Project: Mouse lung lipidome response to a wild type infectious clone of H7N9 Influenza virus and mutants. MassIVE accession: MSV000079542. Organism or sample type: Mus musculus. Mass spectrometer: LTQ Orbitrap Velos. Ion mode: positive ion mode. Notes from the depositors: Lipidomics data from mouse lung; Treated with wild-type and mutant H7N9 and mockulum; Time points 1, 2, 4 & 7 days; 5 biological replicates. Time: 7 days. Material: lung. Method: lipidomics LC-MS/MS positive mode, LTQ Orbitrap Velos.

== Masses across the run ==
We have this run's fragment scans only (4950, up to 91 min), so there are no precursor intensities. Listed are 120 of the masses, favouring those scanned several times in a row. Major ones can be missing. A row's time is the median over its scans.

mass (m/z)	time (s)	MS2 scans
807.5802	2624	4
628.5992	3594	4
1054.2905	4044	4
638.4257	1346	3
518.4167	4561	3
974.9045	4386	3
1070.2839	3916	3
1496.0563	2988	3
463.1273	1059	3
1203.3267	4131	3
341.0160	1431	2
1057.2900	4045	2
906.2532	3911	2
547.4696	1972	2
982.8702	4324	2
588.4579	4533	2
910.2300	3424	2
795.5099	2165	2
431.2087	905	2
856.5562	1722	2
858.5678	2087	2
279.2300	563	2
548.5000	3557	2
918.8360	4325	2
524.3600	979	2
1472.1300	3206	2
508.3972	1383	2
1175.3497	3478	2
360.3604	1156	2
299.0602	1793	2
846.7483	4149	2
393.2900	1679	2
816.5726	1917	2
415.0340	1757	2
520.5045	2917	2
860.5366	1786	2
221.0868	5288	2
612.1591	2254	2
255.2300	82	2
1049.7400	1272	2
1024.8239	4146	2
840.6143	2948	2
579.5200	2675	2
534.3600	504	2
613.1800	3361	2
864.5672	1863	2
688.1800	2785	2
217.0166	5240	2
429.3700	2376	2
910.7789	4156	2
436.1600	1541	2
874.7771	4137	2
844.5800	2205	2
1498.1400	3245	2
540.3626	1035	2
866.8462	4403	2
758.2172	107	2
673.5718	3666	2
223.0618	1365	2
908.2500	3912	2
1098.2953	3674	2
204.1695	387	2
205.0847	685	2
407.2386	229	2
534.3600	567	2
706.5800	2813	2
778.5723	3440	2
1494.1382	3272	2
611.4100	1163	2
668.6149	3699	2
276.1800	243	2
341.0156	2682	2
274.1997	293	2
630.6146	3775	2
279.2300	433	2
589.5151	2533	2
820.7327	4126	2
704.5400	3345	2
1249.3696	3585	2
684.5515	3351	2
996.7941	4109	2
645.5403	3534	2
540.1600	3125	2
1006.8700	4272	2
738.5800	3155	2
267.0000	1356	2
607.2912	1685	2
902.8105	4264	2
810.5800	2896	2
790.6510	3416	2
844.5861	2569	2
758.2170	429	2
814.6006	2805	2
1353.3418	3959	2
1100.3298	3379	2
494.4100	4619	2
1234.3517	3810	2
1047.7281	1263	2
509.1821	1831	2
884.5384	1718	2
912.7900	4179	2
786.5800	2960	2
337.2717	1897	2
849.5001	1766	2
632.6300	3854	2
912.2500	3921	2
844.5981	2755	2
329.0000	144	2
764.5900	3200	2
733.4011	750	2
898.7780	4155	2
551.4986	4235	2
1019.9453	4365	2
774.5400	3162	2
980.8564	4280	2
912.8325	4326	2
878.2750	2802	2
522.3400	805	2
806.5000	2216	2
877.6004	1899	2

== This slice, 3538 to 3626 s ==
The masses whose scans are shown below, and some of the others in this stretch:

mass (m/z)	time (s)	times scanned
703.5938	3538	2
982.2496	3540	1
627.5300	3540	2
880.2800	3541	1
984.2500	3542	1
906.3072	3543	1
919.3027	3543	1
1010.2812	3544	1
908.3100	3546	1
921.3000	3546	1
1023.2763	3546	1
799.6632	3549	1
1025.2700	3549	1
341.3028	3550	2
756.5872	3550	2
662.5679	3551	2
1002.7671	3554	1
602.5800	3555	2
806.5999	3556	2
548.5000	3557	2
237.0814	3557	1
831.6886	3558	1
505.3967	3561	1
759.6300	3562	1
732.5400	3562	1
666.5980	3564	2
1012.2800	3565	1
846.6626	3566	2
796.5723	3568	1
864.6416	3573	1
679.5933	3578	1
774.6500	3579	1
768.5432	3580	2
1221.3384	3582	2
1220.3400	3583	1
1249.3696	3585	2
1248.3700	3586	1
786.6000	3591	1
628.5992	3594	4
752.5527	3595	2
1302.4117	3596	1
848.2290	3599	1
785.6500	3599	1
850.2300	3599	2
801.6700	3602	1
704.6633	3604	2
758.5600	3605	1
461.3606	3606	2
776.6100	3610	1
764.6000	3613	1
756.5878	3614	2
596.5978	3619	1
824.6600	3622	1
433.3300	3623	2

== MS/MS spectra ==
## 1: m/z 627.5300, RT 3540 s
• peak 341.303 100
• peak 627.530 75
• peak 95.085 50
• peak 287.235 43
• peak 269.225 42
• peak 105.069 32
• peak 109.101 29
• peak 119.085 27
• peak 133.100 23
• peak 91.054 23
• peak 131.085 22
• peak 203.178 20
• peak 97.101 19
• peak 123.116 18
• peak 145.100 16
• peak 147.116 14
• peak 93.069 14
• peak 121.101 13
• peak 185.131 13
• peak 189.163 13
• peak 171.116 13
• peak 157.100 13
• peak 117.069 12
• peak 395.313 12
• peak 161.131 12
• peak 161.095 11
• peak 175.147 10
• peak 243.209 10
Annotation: Ion formula probably C41H71O4+.
Peaks: 91.054 C7H7+; 93.069 C7H9+; 95.085 C7H11+; 97.101 C7H13+; 105.069 C8H9+; 109.101 C8H13+; 117.069 C9H9+; 119.085 C9H11+; 121.101 C9H13+; 123.116 C9H15+; 131.085 C10H11+; 133.100 C10H13+; 145.100 C11H13+; 147.116 C11H15+; 157.100 C12H13+; 161.095 C11H13O+; 161.131 C12H17+; 171.116 C13H15+; 175.147 C13H19+; 185.131 C14H17+; 189.163 C14H21+; 203.178 C15H23+; 243.209 C18H27+; 269.225 C20H29+; 287.235 C20H31O+; 341.303 C21H41O3+; 395.313 C24H43O4+; 627.530 C41H71O4+ precursor

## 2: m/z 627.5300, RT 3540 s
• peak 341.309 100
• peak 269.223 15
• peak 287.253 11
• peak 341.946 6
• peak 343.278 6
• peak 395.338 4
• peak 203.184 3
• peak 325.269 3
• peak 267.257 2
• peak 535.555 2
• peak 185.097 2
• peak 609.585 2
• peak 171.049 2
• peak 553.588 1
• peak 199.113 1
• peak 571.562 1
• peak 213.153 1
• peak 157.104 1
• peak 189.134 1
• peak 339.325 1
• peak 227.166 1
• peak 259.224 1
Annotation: Composition C41H71O4+; not identified further. A better scan would help confirm this. Some main peaks are unassigned, so the spectrum may be mixed.

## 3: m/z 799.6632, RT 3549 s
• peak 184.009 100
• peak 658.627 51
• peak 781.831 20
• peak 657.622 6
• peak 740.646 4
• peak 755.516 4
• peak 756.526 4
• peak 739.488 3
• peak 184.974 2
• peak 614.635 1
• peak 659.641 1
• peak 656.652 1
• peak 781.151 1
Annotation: Composition C46H92N2O6P+; not identified further. A better scan would help confirm this. Some main peaks are unassigned, so the spectrum may be mixed.

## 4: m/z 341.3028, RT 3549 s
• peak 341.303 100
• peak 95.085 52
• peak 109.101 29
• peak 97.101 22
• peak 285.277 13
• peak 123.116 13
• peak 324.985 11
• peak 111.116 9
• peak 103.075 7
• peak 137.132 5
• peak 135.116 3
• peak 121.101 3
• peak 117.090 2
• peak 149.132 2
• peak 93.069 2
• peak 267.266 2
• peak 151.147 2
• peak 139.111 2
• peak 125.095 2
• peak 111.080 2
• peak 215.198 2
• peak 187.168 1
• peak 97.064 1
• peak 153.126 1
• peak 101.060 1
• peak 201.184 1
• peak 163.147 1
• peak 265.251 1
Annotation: Likely the lipid MG 18:0 (C21H42O4, [M+H-H2O]+). Estimated probability 0.81.
Peaks: 93.069 C7H9+; 95.085 C7H11+; 97.101 C7H13+; 103.075 C5H11O2+; 109.101 C8H13+; 111.116 C8H15+; 117.090 C6H13O2+; 121.101 C9H13+; 123.116 C9H15+; 135.116 C10H15+; 137.132 C10H17+; 149.132 C11H17+; 285.277 C18H37O2+ (loss of C3H4O); 341.303 C21H41O3+ precursor

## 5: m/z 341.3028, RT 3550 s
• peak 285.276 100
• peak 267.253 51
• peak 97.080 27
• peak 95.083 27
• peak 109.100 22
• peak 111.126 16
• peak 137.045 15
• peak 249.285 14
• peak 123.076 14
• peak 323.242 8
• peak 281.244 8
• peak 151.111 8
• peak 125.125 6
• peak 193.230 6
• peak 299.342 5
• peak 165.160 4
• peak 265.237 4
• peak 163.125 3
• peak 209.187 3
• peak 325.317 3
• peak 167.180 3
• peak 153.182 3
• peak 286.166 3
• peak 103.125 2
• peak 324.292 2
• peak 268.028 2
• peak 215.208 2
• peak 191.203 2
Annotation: Composition C21H41O3+; not identified further. A better scan would help confirm this. Some main peaks are unassigned, so the spectrum may be mixed.

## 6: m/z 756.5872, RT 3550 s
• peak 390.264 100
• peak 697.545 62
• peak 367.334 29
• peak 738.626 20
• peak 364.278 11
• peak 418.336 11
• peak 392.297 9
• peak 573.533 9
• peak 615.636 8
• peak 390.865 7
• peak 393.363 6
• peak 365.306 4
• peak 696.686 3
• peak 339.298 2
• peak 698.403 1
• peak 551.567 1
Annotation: Composition C43H83NO7P+; not identified further. A better scan would help confirm this. Estimated probability 0.97.
Peaks: 367.334 C27H43+; 390.264 C23H36NO4+; 573.533 C35H74O3P+ (loss of C8H9NO4)

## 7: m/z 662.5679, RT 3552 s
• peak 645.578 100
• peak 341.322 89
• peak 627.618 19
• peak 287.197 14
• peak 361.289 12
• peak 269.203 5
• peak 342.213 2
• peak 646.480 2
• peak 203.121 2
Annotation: Ion formula probably C41H76NO5+. A better scan would help confirm this. Some main peaks are unassigned, so the spectrum may be mixed.

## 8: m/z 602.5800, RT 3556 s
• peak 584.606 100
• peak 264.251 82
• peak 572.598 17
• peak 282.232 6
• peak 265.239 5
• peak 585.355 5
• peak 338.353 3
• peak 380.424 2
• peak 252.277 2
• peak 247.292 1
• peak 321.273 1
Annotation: Composition C40H76NO2+; not identified further. A better scan would help confirm this. Some main peaks are unassigned, so the spectrum may be mixed.

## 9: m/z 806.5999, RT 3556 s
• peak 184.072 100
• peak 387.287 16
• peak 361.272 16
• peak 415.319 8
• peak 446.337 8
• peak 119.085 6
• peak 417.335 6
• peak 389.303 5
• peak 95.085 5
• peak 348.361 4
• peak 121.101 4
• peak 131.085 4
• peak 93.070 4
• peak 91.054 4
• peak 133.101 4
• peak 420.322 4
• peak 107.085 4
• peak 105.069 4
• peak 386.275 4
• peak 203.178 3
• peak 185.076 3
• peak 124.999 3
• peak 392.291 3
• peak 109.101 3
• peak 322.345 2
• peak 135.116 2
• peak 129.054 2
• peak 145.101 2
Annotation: Ion formula probably C47H85NO7P+. Estimated probability 0.69.
Peaks: 91.054 C7H7+; 93.070 C7H9+; 95.085 C7H11+; 119.085 C9H11+; 121.101 C9H13+; 131.085 C10H11+; 184.072 C5H15NO4P+; 348.361 C24H46N+; 361.272 C23H37O3+; 387.287 C25H39O3+; 389.303 C25H41O3+; 415.319 C27H43O3+; 417.335 C27H45O3+; 446.337 C24H49NO4P+

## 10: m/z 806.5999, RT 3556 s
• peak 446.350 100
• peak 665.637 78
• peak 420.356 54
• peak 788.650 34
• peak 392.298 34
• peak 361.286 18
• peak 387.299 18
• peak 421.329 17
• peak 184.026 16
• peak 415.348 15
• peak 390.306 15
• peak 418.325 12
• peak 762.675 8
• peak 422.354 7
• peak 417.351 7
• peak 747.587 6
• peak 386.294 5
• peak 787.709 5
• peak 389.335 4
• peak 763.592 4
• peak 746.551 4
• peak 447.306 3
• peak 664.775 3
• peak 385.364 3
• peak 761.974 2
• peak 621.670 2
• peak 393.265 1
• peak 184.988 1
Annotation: Ion formula probably C47H85NO7P+. A better scan would help confirm this. Estimated probability 0.75.
Peaks: 387.299 C22H44O3P+; 417.351 C31H45+; 420.356 C27H48O3+•; 421.329 C26H45O4+

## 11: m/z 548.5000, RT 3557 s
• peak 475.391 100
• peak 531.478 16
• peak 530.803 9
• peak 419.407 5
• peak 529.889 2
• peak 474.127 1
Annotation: Composition C35H66NO3+; not identified further. A better scan would help confirm this. Some main peaks are unassigned, so the spectrum may be mixed.

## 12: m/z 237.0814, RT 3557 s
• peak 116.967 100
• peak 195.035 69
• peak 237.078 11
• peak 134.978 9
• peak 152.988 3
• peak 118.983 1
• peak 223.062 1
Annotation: Likely inorganic or metal-containing ion. Estimated probability 0.93.

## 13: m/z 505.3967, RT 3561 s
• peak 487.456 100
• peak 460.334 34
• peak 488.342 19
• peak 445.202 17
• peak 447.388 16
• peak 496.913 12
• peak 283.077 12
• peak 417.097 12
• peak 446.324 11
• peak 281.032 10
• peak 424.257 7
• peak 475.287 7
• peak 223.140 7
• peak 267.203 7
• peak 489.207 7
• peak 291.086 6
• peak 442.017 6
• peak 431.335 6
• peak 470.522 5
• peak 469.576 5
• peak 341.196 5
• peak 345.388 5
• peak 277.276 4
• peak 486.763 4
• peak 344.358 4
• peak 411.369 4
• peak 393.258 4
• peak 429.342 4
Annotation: Ion formula probably C30H53N2O4+. A better scan would help confirm this. Some main peaks are unassigned, so the spectrum may be mixed.

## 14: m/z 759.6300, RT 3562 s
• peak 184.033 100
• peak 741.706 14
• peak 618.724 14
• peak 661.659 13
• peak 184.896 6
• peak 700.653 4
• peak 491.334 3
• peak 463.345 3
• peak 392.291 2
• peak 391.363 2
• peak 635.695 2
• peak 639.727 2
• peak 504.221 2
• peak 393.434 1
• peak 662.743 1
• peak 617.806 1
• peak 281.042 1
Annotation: Ion formula probably C43H88N2O6P+. A better scan would help confirm this.

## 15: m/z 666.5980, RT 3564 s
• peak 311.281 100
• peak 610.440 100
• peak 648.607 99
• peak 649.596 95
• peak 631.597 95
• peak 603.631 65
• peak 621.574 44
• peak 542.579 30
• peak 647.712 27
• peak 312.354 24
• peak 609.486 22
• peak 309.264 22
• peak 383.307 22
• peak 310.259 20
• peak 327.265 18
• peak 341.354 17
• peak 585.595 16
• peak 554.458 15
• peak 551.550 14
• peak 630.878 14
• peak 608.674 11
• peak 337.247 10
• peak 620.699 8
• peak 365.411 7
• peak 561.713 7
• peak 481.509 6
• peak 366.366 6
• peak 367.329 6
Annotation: Ion formula probably C41H80NO5+. A better scan would help confirm this.

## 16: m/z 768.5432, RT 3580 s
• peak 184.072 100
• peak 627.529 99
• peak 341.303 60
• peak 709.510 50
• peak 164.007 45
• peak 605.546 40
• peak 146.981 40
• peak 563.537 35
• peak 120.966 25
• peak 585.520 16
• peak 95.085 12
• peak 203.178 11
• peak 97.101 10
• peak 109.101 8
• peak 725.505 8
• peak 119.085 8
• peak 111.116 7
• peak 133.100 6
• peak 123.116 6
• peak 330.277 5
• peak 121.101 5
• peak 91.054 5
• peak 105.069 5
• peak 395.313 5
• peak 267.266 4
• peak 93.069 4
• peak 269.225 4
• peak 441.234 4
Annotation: Low-mass fragments fit 133.100 C10H13+, 123.116 C9H15+, 121.101 C9H13+, 119.085 C9H11+, 111.116 C8H15+, 109.101 C8H13+, 105.069 C8H9+, 97.101 C7H13+, 95.085 C7H11+, 91.054 C7H7+.

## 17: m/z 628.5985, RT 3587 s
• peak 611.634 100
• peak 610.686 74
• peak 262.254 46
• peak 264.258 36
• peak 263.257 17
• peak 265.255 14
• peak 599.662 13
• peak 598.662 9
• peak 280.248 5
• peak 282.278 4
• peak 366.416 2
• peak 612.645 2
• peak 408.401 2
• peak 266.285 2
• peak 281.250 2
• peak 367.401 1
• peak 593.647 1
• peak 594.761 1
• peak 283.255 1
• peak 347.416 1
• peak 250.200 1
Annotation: Composition C42H78NO2+; not identified further. A better scan would help confirm this. Some main peaks are unassigned, so the spectrum may be mixed.

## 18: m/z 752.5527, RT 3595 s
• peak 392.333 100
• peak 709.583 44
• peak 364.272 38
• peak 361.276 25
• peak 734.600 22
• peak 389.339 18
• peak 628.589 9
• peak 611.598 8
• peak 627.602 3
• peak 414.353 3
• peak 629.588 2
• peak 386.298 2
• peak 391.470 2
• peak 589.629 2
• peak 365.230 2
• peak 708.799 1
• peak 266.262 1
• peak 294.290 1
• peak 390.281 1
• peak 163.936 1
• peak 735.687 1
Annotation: Ion formula probably C43H79NO7P+.

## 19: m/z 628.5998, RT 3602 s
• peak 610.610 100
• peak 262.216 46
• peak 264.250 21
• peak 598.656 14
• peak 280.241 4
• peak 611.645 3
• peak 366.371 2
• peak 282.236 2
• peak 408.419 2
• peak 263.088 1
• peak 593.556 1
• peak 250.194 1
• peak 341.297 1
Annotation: Composition C42H78NO2+; not identified further. A better scan would help confirm this. Some main peaks are unassigned, so the spectrum may be mixed.

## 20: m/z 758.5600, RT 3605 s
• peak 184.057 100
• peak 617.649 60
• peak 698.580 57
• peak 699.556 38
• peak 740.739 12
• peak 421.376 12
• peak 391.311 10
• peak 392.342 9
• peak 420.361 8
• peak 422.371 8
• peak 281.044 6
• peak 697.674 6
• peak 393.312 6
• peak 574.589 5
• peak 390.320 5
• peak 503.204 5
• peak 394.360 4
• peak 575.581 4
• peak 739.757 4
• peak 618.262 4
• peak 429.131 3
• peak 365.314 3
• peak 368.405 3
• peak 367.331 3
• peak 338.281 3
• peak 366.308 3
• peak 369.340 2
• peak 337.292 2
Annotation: Tentatively the lipid PC O-32:0;O (C40H82NO8P, [M+Na]+). This ion alone may not settle the call. Estimated probability 0.63.
Peaks: 184.057 C6H11NNaO4+; 390.320 C21H44NO5+

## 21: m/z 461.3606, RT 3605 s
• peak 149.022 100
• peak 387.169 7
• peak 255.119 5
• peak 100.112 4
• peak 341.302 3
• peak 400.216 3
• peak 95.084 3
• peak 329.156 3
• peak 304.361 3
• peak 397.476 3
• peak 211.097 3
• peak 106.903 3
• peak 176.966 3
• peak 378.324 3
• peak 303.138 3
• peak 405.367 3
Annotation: Likely formula C29H48O4 ([M+H]+, ion C29H49O4+). Estimated probability 0.90. Likely class: Benzene and substituted derivatives.
Peaks: 149.022 C8H5O3+
Ranked candidates for C29H48O4 [M+H]+: 1-O-decyl 2-O-undecyl benzene-1,2-dicarboxylate, CCCCCCCCCCCOC(=O)c1ccccc1C(=O)OCCCCCCCCCC: 16%; 2-henicosoxycarbonylbenzoic acid, CCCCCCCCCCCCCCCCCCCCCOC(=O)c1ccccc1C(=O)O: 10%; 2-O-heptan-2-yl 1-O-tetradecyl benzene-1,2-dicarboxylate, CCCCCCCCCCCCCCOC(=O)c1ccccc1C(=O)OC(C)CCCCC: 3%; something else: 71%

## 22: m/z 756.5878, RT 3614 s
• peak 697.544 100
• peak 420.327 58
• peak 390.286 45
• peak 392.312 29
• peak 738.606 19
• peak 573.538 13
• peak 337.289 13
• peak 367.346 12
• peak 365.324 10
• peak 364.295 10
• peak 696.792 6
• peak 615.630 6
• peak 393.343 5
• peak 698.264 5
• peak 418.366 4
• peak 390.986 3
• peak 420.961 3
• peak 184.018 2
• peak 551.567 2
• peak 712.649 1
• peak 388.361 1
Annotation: Ion formula probably C43H83NO7P+. A better scan would help confirm this.

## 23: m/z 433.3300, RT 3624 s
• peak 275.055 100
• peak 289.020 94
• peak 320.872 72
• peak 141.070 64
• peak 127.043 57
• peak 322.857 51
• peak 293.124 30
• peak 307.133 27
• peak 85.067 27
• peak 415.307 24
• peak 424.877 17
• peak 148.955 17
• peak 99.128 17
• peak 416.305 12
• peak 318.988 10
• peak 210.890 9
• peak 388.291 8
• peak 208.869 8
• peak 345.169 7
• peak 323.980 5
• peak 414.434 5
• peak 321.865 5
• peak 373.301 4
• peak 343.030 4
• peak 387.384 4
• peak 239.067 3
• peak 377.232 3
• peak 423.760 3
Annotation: Neutral losses: NH3 to 416.305. Low-mass fragments fit 141.070 C11H9+.

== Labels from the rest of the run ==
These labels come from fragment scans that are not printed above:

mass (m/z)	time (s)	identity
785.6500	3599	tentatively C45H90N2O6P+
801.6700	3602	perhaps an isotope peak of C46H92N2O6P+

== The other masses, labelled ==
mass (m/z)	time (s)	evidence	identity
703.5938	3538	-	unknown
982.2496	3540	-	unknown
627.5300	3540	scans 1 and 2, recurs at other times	tentatively C41H71O4+ (perhaps background, or a peak's tail)
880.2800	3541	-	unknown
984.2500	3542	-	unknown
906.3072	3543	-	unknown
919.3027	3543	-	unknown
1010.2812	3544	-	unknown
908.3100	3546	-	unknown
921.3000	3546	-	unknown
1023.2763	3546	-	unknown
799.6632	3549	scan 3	probably C46H92N2O6P+ (the spectrum may be mixed)
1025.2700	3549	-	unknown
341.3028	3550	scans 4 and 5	likely MG 18:0, C21H42O4 [M+H-H2O]+
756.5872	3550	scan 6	probably C43H83NO7P+
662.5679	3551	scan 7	tentatively C41H76NO5+ (the spectrum may be mixed)
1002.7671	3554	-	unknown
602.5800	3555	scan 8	probably C40H76NO2+ (the spectrum may be mixed)
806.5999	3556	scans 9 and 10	tentatively C47H85NO7P+
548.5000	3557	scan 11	probably C35H66NO3+ (the spectrum may be mixed)
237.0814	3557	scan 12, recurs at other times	probably an inorganic or metal-containing ion (perhaps background, or a peak's tail)
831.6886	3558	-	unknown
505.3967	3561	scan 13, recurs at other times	tentatively C30H53N2O4+ (the spectrum may be mixed) (perhaps background, or a peak's tail)
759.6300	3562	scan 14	tentatively C43H88N2O6P+
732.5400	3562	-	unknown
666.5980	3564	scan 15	tentatively C41H80NO5+
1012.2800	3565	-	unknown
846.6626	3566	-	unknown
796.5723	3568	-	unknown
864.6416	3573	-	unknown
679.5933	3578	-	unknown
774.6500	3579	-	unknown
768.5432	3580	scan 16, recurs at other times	unknown (perhaps background, or a peak's tail)
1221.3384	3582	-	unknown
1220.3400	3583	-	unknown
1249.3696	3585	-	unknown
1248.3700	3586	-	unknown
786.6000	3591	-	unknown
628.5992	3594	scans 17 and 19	probably C42H78NO2+ (the spectrum may be mixed)
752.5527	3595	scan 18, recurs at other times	tentatively C43H79NO7P+ (perhaps background, or a peak's tail)
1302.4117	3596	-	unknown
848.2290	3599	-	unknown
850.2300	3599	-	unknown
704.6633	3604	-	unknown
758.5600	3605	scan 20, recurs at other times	tentatively PC O-32:0;O, C40H82NO8P [M+Na]+ (perhaps background, or a peak's tail)
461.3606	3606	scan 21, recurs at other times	probably C29H48O4 [M+H]+ (perhaps background, or a peak's tail)
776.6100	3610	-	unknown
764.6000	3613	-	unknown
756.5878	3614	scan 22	tentatively C43H83NO7P+
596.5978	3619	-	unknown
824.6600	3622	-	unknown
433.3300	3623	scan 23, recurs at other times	unknown (perhaps background, or a peak's tail)